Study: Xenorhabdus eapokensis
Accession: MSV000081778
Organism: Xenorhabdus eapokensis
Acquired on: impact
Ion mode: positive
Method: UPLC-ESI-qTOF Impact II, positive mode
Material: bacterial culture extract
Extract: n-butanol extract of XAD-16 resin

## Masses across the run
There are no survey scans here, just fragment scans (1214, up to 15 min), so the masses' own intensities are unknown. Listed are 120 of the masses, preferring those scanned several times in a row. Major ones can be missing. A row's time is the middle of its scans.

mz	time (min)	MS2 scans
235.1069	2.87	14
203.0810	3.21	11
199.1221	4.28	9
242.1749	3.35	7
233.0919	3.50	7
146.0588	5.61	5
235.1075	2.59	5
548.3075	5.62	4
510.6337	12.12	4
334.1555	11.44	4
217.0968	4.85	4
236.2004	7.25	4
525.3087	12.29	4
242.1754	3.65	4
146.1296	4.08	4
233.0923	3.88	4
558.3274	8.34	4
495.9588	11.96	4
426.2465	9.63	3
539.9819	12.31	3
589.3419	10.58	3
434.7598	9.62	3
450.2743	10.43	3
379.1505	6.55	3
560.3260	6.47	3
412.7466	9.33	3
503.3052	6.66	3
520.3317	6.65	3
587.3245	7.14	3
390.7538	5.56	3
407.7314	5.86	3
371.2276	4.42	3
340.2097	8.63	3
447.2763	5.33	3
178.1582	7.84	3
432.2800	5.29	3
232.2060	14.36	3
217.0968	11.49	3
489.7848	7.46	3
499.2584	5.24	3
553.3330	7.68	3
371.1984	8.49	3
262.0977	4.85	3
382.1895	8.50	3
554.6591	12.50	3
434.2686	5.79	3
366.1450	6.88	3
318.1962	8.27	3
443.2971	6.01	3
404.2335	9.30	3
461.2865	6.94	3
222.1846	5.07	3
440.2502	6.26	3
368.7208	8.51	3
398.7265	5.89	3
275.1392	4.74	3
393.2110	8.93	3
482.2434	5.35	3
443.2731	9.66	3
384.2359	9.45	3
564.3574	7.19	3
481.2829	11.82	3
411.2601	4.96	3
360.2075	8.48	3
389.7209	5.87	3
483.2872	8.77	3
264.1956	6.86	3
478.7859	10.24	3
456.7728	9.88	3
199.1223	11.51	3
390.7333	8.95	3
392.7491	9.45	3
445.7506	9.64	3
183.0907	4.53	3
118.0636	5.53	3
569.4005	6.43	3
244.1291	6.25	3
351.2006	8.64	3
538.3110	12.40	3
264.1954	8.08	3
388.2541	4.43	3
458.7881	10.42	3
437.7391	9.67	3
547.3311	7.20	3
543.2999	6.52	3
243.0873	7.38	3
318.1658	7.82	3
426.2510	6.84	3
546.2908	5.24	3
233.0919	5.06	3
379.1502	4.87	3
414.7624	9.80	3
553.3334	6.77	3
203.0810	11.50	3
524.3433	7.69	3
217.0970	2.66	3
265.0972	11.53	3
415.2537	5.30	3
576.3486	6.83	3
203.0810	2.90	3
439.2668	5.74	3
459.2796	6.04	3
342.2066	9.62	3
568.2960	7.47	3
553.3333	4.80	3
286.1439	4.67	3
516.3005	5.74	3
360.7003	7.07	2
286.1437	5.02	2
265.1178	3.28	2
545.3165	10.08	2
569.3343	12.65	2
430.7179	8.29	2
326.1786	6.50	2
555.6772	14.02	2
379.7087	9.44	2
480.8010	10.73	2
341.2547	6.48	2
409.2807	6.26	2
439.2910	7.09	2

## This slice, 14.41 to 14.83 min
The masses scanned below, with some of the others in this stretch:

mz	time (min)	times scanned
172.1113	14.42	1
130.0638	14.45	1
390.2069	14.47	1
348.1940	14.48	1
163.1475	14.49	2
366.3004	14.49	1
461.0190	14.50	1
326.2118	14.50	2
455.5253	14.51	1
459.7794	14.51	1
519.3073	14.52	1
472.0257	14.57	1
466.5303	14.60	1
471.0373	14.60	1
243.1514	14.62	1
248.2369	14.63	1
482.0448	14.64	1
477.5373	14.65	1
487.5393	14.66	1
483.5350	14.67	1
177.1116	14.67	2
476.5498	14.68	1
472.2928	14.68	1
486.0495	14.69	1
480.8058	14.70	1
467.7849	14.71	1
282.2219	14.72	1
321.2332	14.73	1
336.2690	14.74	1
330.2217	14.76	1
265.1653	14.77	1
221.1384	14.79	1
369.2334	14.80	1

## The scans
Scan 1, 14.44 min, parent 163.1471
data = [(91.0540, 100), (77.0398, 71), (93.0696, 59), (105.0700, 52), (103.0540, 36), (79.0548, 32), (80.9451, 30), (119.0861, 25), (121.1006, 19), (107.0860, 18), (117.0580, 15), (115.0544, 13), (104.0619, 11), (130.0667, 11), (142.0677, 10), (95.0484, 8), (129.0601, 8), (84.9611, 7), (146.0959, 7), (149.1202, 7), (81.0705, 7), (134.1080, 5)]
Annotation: Assigned product ions: 93.0696 C7H9+, 91.0540 C7H7+, 77.0398 C6H5+. The ion is C12H19+.

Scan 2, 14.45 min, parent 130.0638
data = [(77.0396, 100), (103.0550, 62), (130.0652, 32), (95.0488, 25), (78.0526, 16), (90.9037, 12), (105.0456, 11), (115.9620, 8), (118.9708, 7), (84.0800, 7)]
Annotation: Assigned ions: 103.0550 C8H7+, 77.0396 C6H5+. Best ion formula, uncertain: C9H8N+.

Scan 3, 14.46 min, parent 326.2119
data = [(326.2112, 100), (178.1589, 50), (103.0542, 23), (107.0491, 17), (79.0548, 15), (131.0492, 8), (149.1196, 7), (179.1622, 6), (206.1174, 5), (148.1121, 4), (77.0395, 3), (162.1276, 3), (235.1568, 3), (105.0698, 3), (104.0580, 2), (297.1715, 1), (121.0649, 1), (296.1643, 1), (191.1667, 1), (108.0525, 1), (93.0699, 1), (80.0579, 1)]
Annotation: Fragments: 178.1589 C12H20N+, 107.0491 C7H7O+, 103.0542 C8H7+. The ion is C21H28NO2+. Class: Phenylpropanoic acids.

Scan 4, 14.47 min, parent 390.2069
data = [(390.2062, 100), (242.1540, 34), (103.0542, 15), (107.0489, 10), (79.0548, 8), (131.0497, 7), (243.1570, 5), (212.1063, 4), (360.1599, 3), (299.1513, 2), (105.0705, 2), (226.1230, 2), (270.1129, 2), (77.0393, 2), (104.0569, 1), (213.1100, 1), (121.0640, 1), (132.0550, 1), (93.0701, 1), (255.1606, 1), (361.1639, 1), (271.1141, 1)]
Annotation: Fragments: 242.1540 C16H20NO+, 107.0489 C7H7O+, 103.0542 C8H7+, 79.0548 C6H7+. Best ion formula, uncertain: C25H28NO3+.

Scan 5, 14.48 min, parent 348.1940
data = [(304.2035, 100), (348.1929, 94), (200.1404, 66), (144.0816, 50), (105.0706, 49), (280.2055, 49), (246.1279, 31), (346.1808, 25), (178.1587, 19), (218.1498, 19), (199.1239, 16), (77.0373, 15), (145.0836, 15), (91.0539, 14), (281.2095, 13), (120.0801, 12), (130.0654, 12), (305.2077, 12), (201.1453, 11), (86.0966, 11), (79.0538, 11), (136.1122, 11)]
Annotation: The ion is C21H27NNaO2+. Another ion of the same compound would help confirm this.

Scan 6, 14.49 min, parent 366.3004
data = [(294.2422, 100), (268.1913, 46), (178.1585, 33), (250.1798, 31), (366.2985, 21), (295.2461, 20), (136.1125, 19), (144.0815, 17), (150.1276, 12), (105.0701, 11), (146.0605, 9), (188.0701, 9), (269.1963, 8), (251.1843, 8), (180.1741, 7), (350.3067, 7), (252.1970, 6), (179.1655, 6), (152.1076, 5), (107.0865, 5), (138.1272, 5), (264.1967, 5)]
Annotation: Fragment formulas: 294.2422 C18H32NO2+, 268.1913 C15H26NO3+, 250.1798 C15H24NO2+, 178.1585 C12H20N+, 150.1276 C10H16N+, 136.1125 C9H14N+. The ion is C22H40NO3+.

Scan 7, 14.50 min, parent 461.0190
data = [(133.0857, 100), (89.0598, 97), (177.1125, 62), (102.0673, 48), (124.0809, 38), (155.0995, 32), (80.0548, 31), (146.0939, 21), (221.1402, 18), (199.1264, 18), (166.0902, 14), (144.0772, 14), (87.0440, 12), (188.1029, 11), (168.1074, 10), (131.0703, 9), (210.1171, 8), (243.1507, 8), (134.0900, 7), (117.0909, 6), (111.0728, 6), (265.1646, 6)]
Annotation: Low-mass fragments fit 89.0598 C4H9O2+, 87.0440 C4H7O2+. Possible markers: 89.0598 (polyethylene glycol unit). Formula: undetermined. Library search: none.

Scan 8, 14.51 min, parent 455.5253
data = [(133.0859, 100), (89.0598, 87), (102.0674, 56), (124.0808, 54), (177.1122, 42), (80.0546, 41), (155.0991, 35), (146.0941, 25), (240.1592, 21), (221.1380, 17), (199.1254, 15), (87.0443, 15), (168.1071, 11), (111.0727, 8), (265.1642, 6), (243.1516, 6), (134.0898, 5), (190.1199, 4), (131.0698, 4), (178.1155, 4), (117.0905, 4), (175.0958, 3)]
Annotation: Low-mass fragments fit 89.0598 C4H9O2+, 87.0443 C4H7O2+. Possible markers: 89.0598 (polyethylene glycol unit). Formula: undetermined. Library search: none.

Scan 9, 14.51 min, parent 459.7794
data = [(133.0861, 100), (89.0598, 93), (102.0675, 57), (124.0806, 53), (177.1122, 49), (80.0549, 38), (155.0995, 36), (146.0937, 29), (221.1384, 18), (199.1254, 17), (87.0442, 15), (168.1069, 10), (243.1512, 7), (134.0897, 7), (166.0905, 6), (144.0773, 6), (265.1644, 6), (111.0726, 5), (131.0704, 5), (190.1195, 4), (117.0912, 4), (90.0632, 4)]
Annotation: Low-mass fragments fit 89.0598 C4H9O2+, 87.0442 C4H7O2+. Possible markers: 89.0598 (polyethylene glycol unit). Formula: undetermined. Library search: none.

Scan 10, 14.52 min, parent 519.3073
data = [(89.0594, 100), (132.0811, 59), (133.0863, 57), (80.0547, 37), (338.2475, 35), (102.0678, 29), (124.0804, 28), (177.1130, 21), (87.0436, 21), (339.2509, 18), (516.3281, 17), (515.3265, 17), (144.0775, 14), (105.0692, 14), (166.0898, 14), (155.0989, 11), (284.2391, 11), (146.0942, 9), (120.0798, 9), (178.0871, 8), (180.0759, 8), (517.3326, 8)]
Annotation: Low-mass fragments fit 132.0811 C9H10N+, 89.0594 C4H9O2+, 87.0436 C4H7O2+. Possible markers: 89.0594 (polyethylene glycol unit). Formula: undetermined. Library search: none.

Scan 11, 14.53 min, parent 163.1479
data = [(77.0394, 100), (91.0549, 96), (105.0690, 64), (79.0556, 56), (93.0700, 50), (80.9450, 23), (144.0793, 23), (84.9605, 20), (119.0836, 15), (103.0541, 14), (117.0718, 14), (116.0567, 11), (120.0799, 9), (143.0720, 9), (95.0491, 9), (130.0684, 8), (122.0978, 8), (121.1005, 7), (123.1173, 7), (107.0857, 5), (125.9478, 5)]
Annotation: Fragment formulas: 91.0549 C7H7+, 77.0394 C6H5+. The ion is C12H19+.

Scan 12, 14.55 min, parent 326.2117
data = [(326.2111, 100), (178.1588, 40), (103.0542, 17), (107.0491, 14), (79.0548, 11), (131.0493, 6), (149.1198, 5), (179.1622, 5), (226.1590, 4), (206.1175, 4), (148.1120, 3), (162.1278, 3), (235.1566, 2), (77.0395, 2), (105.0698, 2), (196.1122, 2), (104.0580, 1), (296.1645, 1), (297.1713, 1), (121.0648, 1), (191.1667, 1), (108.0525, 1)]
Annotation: Assigned product ions: 226.1590 C16H20N+, 178.1588 C12H20N+, 131.0493 C9H7O+, 107.0491 C7H7O+, 103.0542 C8H7+, 79.0548 C6H7+. The ion is C21H28NO2+. Class: Phenylpropanoic acids.

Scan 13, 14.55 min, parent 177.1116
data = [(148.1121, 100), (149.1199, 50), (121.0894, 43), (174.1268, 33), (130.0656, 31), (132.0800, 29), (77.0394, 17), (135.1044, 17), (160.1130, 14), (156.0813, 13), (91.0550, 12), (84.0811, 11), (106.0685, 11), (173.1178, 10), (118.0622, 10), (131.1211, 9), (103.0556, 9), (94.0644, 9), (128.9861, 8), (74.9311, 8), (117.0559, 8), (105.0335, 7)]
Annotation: Low-mass fragments fit 84.0811 C5H10N+. Formula: undetermined. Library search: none.

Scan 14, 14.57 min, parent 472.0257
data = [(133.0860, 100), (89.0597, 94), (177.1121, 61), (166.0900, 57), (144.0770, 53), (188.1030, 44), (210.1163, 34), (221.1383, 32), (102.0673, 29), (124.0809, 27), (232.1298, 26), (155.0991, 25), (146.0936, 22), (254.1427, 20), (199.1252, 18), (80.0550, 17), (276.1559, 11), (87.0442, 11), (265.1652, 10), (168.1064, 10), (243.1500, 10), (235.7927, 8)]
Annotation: Low-mass fragments fit 89.0597 C4H9O2+, 87.0442 C4H7O2+. Possible markers: 89.0597 (polyethylene glycol unit). Formula: undetermined. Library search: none.

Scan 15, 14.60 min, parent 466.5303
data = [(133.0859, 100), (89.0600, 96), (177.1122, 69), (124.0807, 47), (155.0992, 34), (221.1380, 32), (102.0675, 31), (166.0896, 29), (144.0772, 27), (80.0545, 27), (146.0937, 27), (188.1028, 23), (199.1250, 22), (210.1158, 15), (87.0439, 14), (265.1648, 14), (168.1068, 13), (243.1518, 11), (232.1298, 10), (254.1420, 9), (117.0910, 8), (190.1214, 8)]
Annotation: Low-mass fragments fit 89.0600 C4H9O2+, 87.0439 C4H7O2+. Possible markers: 89.0600 (polyethylene glycol unit). Formula: undetermined. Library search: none.

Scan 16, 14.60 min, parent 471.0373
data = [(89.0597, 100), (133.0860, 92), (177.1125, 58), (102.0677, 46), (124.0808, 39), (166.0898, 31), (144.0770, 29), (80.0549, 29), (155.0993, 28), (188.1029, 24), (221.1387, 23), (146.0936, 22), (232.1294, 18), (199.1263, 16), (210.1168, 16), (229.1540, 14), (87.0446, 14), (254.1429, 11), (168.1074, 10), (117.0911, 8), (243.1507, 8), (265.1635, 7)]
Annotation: Low-mass fragments fit 89.0597 C4H9O2+, 87.0446 C4H7O2+. Possible markers: 89.0597 (polyethylene glycol unit). Formula: undetermined. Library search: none.

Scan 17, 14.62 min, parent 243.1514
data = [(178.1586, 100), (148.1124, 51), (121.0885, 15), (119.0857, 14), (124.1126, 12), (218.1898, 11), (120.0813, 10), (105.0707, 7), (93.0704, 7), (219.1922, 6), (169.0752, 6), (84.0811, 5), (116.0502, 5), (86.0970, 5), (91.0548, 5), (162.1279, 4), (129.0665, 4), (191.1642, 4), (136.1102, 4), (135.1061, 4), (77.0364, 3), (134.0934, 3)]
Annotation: Low-mass fragments fit 148.1124 C10H14N+, 124.1126 C8H14N+, 120.0813 C8H10N+, 119.0857 C9H11+, 93.0704 C7H9+. Ranked ion formulas (unconfirmed): C12H23N2OS+ 0.41. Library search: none.

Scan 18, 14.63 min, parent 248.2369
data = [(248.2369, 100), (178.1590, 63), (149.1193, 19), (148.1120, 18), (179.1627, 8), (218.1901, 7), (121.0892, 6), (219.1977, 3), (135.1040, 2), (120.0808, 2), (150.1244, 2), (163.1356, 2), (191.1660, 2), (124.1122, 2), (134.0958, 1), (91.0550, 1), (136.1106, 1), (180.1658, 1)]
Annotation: The ion is C17H30N+.

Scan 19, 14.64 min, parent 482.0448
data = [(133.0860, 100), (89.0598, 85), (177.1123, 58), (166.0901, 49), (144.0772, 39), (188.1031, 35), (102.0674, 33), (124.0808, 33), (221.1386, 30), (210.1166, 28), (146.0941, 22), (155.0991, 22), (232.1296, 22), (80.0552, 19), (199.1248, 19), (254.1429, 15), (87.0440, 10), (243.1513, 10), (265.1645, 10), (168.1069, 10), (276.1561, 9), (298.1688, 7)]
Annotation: Low-mass fragments fit 89.0598 C4H9O2+, 87.0440 C4H7O2+. Possible markers: 89.0598 (polyethylene glycol unit). Formula: undetermined. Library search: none.

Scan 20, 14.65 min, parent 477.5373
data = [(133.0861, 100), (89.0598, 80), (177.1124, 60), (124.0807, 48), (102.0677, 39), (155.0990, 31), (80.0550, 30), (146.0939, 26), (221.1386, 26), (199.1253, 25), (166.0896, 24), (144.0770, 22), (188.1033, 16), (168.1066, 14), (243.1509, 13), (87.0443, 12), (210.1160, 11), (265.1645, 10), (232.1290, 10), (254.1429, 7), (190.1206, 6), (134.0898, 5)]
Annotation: Low-mass fragments fit 89.0598 C4H9O2+, 87.0443 C4H7O2+. Possible markers: 89.0598 (polyethylene glycol unit). Formula: undetermined. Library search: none.

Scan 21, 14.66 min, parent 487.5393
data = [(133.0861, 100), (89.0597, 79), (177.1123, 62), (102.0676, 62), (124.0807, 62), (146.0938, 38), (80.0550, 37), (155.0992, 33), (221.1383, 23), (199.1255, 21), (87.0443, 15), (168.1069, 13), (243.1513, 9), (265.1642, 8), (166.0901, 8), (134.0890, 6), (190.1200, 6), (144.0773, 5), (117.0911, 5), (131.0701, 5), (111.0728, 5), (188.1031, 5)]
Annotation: Low-mass fragments fit 89.0597 C4H9O2+, 87.0443 C4H7O2+. Possible markers: 89.0597 (polyethylene glycol unit). Formula: undetermined. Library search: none.

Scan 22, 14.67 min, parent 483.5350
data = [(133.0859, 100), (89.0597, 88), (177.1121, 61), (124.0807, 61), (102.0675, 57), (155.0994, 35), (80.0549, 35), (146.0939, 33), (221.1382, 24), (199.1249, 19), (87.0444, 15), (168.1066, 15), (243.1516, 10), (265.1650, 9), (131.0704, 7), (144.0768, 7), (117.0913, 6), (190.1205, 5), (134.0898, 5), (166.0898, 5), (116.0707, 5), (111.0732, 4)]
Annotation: Low-mass fragments fit 89.0597 C4H9O2+, 87.0444 C4H7O2+. Possible markers: 89.0597 (polyethylene glycol unit). Formula: undetermined. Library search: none.

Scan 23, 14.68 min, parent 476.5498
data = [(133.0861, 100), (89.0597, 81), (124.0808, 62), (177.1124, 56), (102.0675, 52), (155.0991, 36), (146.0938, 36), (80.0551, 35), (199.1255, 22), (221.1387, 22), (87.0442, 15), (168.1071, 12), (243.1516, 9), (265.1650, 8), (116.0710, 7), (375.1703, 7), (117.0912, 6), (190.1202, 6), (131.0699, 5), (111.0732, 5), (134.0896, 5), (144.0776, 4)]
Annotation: Low-mass fragments fit 116.0710 C5H10NO2+, 89.0597 C4H9O2+, 87.0442 C4H7O2+. Possible markers: 89.0597 (polyethylene glycol unit). Formula: undetermined. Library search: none.

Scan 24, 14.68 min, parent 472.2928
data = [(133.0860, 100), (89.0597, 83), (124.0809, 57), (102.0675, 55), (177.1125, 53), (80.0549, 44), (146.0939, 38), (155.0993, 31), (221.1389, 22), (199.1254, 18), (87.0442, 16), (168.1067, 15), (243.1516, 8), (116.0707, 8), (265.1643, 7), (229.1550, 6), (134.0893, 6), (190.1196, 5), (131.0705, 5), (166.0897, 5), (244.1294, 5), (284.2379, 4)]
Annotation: Low-mass fragments fit 116.0707 C5H10NO2+, 89.0597 C4H9O2+, 87.0442 C4H7O2+. Possible markers: 89.0597 (polyethylene glycol unit). Formula: undetermined. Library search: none.

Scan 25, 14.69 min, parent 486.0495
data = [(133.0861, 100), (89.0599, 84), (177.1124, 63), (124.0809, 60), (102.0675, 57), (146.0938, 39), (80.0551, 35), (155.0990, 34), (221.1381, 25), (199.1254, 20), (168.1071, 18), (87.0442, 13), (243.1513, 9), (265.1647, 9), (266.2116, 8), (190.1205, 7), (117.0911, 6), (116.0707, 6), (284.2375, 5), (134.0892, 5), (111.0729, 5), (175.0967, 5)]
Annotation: Low-mass fragments fit 116.0707 C5H10NO2+, 89.0599 C4H9O2+, 87.0442 C4H7O2+. Possible markers: 89.0599 (polyethylene glycol unit). Formula: undetermined. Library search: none.

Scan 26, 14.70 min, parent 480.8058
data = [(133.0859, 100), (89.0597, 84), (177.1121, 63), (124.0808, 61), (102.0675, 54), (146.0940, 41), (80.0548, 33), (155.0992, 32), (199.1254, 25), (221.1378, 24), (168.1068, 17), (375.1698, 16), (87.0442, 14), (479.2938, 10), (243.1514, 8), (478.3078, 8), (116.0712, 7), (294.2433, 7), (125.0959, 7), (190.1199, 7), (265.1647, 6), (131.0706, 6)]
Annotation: Low-mass fragments fit 116.0712 C5H10NO2+, 89.0597 C4H9O2+, 87.0442 C4H7O2+. Possible markers: 89.0597 (polyethylene glycol unit). Formula: undetermined. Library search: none.

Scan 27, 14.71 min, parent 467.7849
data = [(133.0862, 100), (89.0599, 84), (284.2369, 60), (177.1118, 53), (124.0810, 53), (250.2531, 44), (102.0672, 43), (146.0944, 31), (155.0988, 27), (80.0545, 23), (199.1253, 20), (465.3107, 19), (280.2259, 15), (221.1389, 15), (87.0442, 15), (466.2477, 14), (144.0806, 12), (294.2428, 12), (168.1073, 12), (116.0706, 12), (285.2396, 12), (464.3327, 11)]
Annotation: Low-mass fragments fit 116.0706 C5H10NO2+, 89.0599 C4H9O2+, 87.0442 C4H7O2+. Possible markers: 89.0599 (polyethylene glycol unit). Formula: undetermined. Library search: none.

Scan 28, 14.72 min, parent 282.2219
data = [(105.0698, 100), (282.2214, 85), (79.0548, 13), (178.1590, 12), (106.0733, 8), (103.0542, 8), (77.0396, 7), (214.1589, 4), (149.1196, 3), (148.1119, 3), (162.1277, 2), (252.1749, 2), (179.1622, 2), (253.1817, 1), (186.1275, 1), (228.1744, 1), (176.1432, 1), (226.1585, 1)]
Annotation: Fragments: 178.1590 C12H20N+, 105.0698 C8H9+, 79.0548 C6H7+. The ion is C20H28N+.

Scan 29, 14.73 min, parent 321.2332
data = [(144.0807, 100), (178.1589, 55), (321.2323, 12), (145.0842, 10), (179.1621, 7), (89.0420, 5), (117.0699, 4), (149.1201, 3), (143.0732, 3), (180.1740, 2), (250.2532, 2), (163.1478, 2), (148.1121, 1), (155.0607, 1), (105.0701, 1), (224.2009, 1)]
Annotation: Peaks explained: 178.1589 C12H20N+, 117.0699 C9H9+. Best ion formula, uncertain: C22H29N2+.

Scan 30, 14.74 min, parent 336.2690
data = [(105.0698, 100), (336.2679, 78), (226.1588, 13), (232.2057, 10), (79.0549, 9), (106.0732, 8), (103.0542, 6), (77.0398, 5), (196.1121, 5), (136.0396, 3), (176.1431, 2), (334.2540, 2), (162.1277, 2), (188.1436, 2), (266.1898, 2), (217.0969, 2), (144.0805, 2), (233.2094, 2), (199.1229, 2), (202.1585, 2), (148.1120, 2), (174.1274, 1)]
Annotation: Likely formula C24H33N ([M+H]+, ion C24H34N+).

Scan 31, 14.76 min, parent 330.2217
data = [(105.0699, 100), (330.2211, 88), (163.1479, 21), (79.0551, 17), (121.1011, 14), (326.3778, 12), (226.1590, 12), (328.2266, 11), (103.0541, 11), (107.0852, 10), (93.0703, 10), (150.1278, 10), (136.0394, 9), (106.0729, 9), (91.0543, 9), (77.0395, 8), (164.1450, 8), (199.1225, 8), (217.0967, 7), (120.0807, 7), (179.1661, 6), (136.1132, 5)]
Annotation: Low-mass fragments fit 150.1278 C10H16N+, 105.0699 C8H9+, 93.0703 C7H9+, 91.0543 C7H7+, 79.0551 C6H7+. Ranked ion formulas (unconfirmed): C24H28N+ 0.43. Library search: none.

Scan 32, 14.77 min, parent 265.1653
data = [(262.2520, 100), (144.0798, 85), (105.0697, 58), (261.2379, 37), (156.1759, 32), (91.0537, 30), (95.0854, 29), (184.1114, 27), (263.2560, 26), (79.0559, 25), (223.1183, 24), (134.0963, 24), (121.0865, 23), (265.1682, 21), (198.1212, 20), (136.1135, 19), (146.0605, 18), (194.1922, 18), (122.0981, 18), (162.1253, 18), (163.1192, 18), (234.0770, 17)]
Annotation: Losses from the precursor: C3H6 to 223.1183. Low-mass fragments fit 136.1135 C9H14N+. Formula: undetermined. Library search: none.

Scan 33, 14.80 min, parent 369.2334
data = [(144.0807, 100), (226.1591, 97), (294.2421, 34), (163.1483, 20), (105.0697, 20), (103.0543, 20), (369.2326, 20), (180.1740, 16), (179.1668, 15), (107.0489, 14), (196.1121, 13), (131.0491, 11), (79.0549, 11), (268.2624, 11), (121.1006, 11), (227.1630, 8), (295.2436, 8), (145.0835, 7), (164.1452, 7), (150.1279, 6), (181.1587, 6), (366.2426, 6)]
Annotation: Low-mass fragments fit 163.1483 C12H19+, 150.1279 C10H16N+, 103.0543 C8H7+, 79.0549 C6H7+. Formula: undetermined. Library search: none.

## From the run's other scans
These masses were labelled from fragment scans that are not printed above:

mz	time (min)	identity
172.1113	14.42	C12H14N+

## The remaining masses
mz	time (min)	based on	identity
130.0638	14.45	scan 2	tentatively C9H8N+
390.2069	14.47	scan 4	tentatively C25H28NO3+
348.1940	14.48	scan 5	probably C21H27NNaO2+
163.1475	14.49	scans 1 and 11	C12H19+
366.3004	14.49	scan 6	C22H40NO3+
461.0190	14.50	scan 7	not assigned
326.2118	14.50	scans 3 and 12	C21H28NO2+
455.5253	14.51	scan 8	not assigned
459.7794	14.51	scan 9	not assigned
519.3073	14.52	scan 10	not assigned
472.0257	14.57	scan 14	not assigned
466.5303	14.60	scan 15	not assigned
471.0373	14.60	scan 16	not assigned
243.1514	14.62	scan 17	not assigned
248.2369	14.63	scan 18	C17H30N+
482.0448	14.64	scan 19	not assigned
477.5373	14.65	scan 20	not assigned
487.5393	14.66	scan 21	not assigned
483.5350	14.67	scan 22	not assigned
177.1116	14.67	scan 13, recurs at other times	not assigned (perhaps background, or a peak's tail)
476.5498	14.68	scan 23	not assigned
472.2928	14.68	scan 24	not assigned
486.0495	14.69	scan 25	not assigned
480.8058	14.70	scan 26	not assigned
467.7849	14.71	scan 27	not assigned
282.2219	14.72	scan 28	C20H28N+
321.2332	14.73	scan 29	tentatively C22H29N2+
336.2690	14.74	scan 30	probably C24H33N [M+H]+
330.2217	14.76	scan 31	not assigned
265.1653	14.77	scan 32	not assigned
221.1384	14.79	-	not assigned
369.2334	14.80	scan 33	not assigned